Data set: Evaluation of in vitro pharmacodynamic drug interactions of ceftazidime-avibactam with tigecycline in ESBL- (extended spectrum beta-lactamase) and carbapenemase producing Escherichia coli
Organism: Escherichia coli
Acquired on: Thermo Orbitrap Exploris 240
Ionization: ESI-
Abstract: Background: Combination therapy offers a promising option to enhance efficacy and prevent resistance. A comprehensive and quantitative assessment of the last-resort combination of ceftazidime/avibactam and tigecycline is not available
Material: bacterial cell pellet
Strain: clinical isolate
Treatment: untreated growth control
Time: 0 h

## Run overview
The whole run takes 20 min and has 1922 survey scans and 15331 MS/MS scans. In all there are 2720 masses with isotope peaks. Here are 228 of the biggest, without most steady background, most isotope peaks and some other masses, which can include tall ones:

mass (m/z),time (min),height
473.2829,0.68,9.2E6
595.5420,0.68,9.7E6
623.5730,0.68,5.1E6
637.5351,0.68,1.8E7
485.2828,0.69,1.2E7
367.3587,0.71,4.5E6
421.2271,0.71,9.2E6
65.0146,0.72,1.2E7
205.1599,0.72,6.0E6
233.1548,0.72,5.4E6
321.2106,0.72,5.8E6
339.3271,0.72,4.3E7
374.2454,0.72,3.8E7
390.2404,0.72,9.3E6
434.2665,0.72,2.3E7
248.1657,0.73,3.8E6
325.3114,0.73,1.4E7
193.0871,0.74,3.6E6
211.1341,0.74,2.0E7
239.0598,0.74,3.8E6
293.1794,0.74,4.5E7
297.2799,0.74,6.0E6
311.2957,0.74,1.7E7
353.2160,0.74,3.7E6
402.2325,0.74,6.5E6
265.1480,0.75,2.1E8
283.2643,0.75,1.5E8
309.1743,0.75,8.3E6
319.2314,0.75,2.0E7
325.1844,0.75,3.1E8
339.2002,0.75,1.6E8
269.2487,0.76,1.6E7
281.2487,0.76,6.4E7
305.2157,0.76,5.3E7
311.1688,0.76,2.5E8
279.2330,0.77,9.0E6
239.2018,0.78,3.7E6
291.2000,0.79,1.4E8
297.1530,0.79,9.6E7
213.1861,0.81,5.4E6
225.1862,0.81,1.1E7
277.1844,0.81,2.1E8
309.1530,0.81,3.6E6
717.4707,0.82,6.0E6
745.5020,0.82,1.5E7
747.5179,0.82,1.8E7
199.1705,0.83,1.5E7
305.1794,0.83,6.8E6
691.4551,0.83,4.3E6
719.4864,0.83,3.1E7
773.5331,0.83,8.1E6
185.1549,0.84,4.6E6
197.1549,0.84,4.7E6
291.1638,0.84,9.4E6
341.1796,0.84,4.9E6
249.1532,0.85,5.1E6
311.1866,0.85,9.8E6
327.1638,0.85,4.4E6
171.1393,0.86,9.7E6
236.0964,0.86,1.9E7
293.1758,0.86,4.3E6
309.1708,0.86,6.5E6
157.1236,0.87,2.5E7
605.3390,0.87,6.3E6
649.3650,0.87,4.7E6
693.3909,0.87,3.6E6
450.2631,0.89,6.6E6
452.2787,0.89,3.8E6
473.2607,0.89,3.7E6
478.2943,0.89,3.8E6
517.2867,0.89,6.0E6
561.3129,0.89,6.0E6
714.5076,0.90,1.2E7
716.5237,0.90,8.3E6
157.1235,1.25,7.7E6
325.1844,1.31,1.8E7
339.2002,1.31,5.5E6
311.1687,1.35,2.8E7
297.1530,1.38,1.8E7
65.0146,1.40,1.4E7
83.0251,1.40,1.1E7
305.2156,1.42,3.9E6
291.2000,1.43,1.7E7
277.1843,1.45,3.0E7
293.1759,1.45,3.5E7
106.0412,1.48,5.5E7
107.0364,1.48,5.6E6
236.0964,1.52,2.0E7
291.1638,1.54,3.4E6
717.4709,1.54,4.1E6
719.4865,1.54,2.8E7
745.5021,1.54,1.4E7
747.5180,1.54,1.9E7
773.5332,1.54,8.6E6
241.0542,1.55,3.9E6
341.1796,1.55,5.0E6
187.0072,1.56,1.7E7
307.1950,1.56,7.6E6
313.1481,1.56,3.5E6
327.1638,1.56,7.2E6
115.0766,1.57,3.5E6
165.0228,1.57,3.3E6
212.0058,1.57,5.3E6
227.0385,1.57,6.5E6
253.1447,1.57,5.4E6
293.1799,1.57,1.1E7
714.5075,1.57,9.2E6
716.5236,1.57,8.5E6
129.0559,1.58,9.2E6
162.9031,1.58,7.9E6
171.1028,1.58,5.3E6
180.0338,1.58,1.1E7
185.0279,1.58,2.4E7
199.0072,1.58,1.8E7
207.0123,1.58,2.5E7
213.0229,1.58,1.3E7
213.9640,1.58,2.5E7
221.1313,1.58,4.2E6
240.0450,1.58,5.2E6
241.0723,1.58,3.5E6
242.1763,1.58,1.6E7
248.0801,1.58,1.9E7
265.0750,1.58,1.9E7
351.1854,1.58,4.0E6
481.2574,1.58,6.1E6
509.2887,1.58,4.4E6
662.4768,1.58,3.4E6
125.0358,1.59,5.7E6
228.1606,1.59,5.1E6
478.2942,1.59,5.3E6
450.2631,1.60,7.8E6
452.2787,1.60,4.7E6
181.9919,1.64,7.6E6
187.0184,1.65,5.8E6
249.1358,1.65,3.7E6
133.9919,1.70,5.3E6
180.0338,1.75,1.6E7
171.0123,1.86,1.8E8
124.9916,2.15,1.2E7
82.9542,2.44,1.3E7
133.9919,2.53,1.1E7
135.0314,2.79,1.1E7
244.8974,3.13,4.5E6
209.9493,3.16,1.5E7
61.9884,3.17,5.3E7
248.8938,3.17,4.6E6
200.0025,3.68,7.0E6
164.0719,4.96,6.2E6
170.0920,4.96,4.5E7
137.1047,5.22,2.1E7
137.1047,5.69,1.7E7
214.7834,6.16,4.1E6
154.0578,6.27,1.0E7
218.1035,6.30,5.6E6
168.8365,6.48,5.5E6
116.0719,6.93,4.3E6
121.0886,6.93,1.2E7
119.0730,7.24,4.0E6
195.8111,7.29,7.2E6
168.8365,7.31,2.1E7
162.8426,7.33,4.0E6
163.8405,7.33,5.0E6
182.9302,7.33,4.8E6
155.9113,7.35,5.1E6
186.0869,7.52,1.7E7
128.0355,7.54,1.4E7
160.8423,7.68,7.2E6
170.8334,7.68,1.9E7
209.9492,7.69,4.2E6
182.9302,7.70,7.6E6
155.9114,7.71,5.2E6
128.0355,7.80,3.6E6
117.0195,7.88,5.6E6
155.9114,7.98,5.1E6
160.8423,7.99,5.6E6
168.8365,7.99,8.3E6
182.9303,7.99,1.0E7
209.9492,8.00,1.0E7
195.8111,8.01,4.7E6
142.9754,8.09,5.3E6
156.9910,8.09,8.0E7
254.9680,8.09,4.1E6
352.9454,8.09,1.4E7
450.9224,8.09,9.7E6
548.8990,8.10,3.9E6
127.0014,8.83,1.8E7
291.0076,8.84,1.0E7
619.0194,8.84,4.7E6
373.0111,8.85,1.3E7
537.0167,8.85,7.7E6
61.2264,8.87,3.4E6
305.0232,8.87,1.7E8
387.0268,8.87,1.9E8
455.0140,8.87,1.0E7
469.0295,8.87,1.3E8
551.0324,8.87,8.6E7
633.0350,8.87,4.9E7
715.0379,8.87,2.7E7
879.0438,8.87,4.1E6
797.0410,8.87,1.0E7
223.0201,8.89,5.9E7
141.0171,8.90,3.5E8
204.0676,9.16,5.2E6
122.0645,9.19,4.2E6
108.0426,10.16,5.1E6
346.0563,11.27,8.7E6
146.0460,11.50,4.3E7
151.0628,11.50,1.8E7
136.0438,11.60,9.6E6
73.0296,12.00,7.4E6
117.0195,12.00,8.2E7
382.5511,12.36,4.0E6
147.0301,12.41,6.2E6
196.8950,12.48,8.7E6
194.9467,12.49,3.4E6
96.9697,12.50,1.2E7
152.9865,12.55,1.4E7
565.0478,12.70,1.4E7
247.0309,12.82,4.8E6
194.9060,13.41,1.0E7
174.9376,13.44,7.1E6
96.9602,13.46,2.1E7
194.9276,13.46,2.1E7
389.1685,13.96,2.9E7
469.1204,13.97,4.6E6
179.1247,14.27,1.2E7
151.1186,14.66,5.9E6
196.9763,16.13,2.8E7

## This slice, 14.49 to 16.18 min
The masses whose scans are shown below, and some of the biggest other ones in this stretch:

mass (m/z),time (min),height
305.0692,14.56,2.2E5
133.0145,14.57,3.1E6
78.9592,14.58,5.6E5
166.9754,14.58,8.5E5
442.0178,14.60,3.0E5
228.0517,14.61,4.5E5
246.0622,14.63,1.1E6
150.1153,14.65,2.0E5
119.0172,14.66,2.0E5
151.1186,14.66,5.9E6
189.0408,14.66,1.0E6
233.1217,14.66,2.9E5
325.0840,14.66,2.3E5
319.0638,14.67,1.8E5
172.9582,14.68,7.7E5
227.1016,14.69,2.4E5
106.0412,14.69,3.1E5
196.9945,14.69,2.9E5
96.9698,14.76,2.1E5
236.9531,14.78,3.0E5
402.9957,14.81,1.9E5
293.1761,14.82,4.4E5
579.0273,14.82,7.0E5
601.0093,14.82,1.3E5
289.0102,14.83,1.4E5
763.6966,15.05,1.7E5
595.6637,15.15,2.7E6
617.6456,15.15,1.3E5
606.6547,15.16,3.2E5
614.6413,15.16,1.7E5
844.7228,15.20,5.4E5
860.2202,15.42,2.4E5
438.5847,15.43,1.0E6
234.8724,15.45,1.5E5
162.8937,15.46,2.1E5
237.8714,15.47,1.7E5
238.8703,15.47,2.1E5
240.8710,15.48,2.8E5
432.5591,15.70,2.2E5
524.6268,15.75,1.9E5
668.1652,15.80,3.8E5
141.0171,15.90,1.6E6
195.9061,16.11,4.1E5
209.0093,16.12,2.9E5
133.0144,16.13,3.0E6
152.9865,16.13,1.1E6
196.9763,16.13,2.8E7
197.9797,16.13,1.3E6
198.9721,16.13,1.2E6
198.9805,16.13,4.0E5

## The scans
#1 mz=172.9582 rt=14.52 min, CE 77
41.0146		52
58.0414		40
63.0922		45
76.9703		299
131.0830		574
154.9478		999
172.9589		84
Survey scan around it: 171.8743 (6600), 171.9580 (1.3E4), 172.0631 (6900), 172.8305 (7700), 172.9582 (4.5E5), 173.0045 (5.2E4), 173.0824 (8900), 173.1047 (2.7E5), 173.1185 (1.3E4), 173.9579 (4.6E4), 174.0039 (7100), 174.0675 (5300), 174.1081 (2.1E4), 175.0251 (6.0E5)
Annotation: The ion is C2H5O5S2-. This scan alone may not settle the call.
Assigned peaks:
- 76.9703 = CHO2S-
- 154.9478 = C2H3O4S2-
- 172.9589 = C2H5O5S2- precursor

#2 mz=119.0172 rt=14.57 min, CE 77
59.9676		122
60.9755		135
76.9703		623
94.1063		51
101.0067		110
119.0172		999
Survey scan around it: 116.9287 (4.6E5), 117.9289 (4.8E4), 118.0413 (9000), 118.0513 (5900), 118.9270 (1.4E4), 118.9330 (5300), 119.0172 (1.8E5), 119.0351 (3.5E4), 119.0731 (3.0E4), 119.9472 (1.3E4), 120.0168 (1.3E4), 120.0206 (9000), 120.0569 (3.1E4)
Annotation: Best ion formula, uncertain: C4H7O2S-. Likely class: Sulfonyls.
Assigned peaks:
- 60.9755 = CHOS-
- 76.9703 = CHO2S-
- 101.0067 = C4H5OS-
- 119.0172 = C4H7O2S- precursor

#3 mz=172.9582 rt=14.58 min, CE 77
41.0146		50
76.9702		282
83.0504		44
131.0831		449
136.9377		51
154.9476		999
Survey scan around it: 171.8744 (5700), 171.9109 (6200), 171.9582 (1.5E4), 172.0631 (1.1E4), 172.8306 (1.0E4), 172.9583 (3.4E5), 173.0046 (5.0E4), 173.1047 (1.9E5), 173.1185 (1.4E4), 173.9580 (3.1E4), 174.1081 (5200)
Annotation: The ion is C2H5O5S2-. This scan alone may not settle the call.
Assigned peaks:
- 76.9702 = CHO2S-
- 136.9377 = C2HO3S2-
- 154.9476 = C2H3O4S2-

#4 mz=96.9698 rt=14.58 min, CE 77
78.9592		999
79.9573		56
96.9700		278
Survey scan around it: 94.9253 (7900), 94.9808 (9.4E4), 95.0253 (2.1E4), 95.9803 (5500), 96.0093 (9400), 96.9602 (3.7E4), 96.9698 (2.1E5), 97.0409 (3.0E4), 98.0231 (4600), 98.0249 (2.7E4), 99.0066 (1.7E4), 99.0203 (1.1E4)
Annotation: The ion is CH2ClO3-. This scan alone may not settle the call.
Structure candidates for CH3ClO3 [M-H]-, most likely first:
- chloromethanetriol, OC(O)(O)Cl: 0.22
- something else: 0.78
Assigned peaks:
- 78.9592 = CClO2-
- 96.9700 = CH2ClO3- precursor

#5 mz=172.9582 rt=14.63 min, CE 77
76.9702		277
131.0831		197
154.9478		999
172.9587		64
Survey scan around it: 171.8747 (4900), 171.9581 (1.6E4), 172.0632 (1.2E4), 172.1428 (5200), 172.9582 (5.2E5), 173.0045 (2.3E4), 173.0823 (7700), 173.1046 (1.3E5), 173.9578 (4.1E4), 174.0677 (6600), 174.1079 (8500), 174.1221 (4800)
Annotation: The ion is C2H5O5S2-. This scan alone may not settle the call.
Assigned peaks:
- 76.9702 = CHO2S-
- 154.9478 = C2H3O4S2-
- 172.9587 = C2H5O5S2- precursor

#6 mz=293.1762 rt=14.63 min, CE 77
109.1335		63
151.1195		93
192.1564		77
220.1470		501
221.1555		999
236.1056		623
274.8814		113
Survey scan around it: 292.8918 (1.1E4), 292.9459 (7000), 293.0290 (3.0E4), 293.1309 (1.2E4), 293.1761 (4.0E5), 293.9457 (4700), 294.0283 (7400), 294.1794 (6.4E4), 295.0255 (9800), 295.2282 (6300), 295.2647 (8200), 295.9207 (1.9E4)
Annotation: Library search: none. Formula candidates: C17H25O4- 0.89.

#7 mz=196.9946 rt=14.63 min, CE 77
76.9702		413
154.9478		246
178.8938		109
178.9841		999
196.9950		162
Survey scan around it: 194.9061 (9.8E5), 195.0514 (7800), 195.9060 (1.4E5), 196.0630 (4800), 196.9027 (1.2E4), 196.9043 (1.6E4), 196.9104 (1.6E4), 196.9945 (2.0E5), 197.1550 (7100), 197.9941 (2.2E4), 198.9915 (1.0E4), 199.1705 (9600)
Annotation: Likely inorganic or metal-containing ion.

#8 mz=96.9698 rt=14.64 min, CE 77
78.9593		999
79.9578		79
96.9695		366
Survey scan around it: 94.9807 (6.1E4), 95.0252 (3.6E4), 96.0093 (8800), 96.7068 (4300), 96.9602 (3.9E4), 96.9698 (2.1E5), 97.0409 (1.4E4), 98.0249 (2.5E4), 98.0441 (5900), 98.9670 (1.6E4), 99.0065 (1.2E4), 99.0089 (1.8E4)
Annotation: The ion is CH2ClO3-. This scan alone may not settle the call.
Structure candidates for CH3ClO3 [M-H]-, most likely first:
- chloromethanetriol, OC(O)(O)Cl: 0.22
- something else: 0.78
Assigned peaks:
- 78.9593 = CClO2-
- 96.9695 = CH2ClO3- precursor

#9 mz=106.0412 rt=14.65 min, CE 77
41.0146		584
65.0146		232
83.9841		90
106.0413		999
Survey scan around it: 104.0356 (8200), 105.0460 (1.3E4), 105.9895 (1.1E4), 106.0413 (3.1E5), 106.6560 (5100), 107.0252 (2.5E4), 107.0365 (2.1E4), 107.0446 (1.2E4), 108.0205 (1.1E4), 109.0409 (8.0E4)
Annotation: C5H4N3-; most likely C5H5N3 as [M-H]-. No structure assigned.
Assigned peaks:
- 65.0146 = C3HN2-
- 106.0413 = C5H4N3- precursor

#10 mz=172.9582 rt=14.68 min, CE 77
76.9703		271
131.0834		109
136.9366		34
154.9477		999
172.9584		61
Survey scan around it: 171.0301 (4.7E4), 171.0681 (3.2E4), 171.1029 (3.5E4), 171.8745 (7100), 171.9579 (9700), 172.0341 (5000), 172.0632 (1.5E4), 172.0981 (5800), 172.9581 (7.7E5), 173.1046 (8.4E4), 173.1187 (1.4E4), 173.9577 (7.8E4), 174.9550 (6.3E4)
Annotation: The ion is C2H5O5S2-. This scan alone may not settle the call.
Assigned peaks:
- 76.9703 = CHO2S-
- 154.9477 = C2H3O4S2-
- 172.9584 = C2H5O5S2- precursor

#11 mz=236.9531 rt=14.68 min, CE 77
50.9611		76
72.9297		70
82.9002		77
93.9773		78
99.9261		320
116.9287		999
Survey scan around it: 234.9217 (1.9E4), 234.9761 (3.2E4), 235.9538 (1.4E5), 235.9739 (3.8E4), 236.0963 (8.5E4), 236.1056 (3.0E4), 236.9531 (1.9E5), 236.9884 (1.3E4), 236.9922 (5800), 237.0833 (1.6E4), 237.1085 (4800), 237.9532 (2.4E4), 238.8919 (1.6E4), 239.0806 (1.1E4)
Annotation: Likely inorganic or metal-containing ion. This scan alone may not settle the call.

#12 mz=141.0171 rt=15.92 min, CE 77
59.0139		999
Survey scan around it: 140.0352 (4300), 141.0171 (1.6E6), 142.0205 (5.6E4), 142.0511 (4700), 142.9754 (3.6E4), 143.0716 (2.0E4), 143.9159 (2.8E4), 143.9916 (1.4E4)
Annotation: The ion is C4H6NaO4-. Another ion of the same compound would help confirm this.
Assigned peaks:
- 59.0139 = C2H3O2-

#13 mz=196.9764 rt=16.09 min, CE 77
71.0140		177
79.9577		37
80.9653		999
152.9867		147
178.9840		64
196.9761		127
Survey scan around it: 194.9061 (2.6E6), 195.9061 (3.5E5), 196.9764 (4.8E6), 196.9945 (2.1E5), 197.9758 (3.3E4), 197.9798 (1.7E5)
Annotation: C4H5O7S-; most likely C4H6O7S as [M-H]-. No structure assigned.
Structure candidates for C4H6O7S [M-H]-, most likely first:
- Sulfosuccinic acid, O=C(O)CC(C(=O)O)S(=O)(=O)O: 0.37
- 2-(sulfomethyl)propanedioic acid, O=C(O)C(CS(=O)(=O)O)C(=O)O: 0.09
- 2-hydroxy-3-oxo-2-sulfobutanoic acid, CC(=O)C(O)(C(=O)O)S(=O)(=O)O: 0.03
- something else: 0.51
Assigned peaks:
- 71.0140 = C3H3O2-
- 80.9653 = HO3S-
- 152.9867 = C3H5O5S-
- 196.9761 = C4H5O7S- precursor

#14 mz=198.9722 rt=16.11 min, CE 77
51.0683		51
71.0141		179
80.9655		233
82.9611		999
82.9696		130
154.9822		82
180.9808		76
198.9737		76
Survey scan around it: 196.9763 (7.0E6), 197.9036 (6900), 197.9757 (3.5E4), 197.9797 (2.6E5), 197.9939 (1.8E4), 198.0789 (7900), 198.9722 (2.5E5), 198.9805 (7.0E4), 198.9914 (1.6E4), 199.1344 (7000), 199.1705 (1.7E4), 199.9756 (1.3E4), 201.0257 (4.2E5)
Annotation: Likely inorganic or metal-containing ion.

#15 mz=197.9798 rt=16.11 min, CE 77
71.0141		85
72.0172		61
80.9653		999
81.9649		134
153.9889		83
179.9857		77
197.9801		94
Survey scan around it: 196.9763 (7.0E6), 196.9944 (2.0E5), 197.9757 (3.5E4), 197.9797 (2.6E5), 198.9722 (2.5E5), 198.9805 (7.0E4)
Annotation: C4H5O7S-; most likely C4H6O7S as [M-H]-. No structure assigned. What was isolated is the M+1 isotope of that ion.

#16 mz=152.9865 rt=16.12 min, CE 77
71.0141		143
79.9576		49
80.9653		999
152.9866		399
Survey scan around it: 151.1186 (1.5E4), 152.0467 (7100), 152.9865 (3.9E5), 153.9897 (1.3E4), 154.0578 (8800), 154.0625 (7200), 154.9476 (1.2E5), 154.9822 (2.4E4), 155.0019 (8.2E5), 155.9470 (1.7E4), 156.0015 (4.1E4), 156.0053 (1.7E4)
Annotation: Elutes with scan 13, whose fragments include this mass, so it may be a piece broken off in the ion source. From this scan alone: Tentatively 3-Sulfopropanoic acid, O=C(O)CCS(=O)(=O)O (C3H6O5S, [M-H]-).
Structure candidates for C3H6O5S [M-H]-, most likely first:
- 3-Sulfopropanoic acid, O=C(O)CCS(=O)(=O)O: 0.58
- 3-hydroxy-2-oxopropane-1-sulfonic acid, O=C(CO)CS(=O)(=O)O: 0.05
- something else: 0.37
Assigned peaks:
- 71.0141 = C3H3O2-
- 80.9653 = HO3S-
- 152.9866 = C3H5O5S- precursor

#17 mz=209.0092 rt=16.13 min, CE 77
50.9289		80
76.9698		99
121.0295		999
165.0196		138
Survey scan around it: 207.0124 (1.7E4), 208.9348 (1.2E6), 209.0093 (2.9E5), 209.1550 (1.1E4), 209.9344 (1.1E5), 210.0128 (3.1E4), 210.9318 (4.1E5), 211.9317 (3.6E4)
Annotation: C9H5O6-; most likely C9H6O6 as [M-H]-. No structure assigned.
Structure candidates for C9H6O6 [M-H]-, most likely first:
- Trimesic acid, O=C(O)c1cc(C(=O)O)cc(C(=O)O)c1: 0.41
- 1,2,4-Benzenetricarboxylic acid, O=C(O)c1ccc(C(=O)O)c(C(=O)O)c1: 0.18
- Hemimellitic acid, O=C(O)c1cccc(C(=O)O)c1C(=O)O: 0.08
- something else: 0.33
Assigned peaks:
- 121.0295 = C7H5O2-
- 165.0196 = C8H5O4-

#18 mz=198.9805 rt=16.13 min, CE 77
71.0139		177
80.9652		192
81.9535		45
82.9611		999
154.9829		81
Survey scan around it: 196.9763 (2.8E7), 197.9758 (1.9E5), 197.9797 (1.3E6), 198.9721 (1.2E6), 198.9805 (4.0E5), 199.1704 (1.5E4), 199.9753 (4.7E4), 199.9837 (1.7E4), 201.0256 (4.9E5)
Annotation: Likely inorganic or metal-containing ion. The spectrum may be mixed.

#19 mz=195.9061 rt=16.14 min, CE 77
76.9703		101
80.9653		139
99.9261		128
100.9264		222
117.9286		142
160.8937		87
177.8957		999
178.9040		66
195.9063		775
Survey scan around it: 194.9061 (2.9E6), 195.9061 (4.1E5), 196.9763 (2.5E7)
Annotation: Likely inorganic or metal-containing ion.

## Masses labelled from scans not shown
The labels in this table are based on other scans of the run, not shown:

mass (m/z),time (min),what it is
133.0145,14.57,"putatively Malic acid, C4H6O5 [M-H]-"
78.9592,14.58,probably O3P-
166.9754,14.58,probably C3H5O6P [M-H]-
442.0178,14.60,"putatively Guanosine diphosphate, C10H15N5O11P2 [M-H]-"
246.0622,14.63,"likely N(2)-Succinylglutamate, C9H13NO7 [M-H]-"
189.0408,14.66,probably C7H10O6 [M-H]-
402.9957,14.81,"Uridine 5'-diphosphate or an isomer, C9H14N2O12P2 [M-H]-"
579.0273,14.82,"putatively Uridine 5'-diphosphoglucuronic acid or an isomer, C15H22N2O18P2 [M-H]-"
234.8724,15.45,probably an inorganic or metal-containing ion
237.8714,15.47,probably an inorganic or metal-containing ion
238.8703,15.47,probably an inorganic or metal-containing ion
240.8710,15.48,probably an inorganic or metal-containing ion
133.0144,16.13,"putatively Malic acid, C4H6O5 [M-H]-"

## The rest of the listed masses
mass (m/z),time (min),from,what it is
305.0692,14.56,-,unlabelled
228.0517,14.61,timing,probably [M-H-H2O]- of the molecule that gives 246.0622 (likely N(2)-Succinylglutamate)
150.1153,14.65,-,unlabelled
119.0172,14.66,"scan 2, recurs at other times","tentatively C4H7O2S- (perhaps background, or a peak's tail)"
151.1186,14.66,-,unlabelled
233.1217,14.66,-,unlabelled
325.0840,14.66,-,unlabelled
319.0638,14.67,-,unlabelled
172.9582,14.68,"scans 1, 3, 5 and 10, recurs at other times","probably C2H5O5S2- (perhaps background, or a peak's tail)"
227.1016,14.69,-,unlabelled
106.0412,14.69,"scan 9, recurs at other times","probably C5H5N3 [M-H]- (perhaps background, or a peak's tail)"
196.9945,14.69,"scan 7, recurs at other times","probably an inorganic or metal-containing ion (perhaps background, or a peak's tail)"
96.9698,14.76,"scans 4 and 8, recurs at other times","probably CH2ClO3- (perhaps background, or a peak's tail)"
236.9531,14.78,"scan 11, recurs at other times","probably an inorganic or metal-containing ion (perhaps background, or a peak's tail)"
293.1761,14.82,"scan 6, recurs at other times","unlabelled (perhaps background, or a peak's tail)"
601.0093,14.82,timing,probably [M+Na-2H]- of the molecule that gives 579.0273 (putatively Uridine 5'-diphosphoglucuronic acid or an isomer)
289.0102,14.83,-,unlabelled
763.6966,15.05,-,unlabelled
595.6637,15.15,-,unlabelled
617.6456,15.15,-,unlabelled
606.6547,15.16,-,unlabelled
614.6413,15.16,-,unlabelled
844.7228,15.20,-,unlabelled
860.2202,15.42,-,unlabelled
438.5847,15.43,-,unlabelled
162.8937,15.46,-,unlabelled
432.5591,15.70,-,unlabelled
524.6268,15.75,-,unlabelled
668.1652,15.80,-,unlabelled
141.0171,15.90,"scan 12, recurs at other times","probably C4H6NaO4- (perhaps background, or a peak's tail)"
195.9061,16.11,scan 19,probably an inorganic or metal-containing ion
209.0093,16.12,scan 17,probably C9H6O6 [M-H]-
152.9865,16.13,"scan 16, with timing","tentatively 3-Sulfopropanoic acid, C3H6O5S [M-H]-, though it may just be an in-source fragment of the molecule that gives 196.9763 (C4H6O7S)"
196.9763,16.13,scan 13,probably C4H6O7S [M-H]-
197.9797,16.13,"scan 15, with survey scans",probably an isotope peak of 196.9763
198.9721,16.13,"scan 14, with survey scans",probably an isotope peak of 196.9763
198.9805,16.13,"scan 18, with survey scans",probably an isotope peak of 196.9763

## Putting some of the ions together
- At 14.63 min, 2 masses probably come from one molecule, likely N(2)-Succinylglutamate (C9H13NO7): 246.0622 [M-H]- and 228.0517 [M-H-H2O]-.
- At 14.82 min, 2 masses probably come from one molecule, putatively Uridine 5'-diphosphoglucuronic acid or an isomer (C15H22N2O18P2): 579.0273 [M-H]- and 601.0093 [M+Na-2H]-.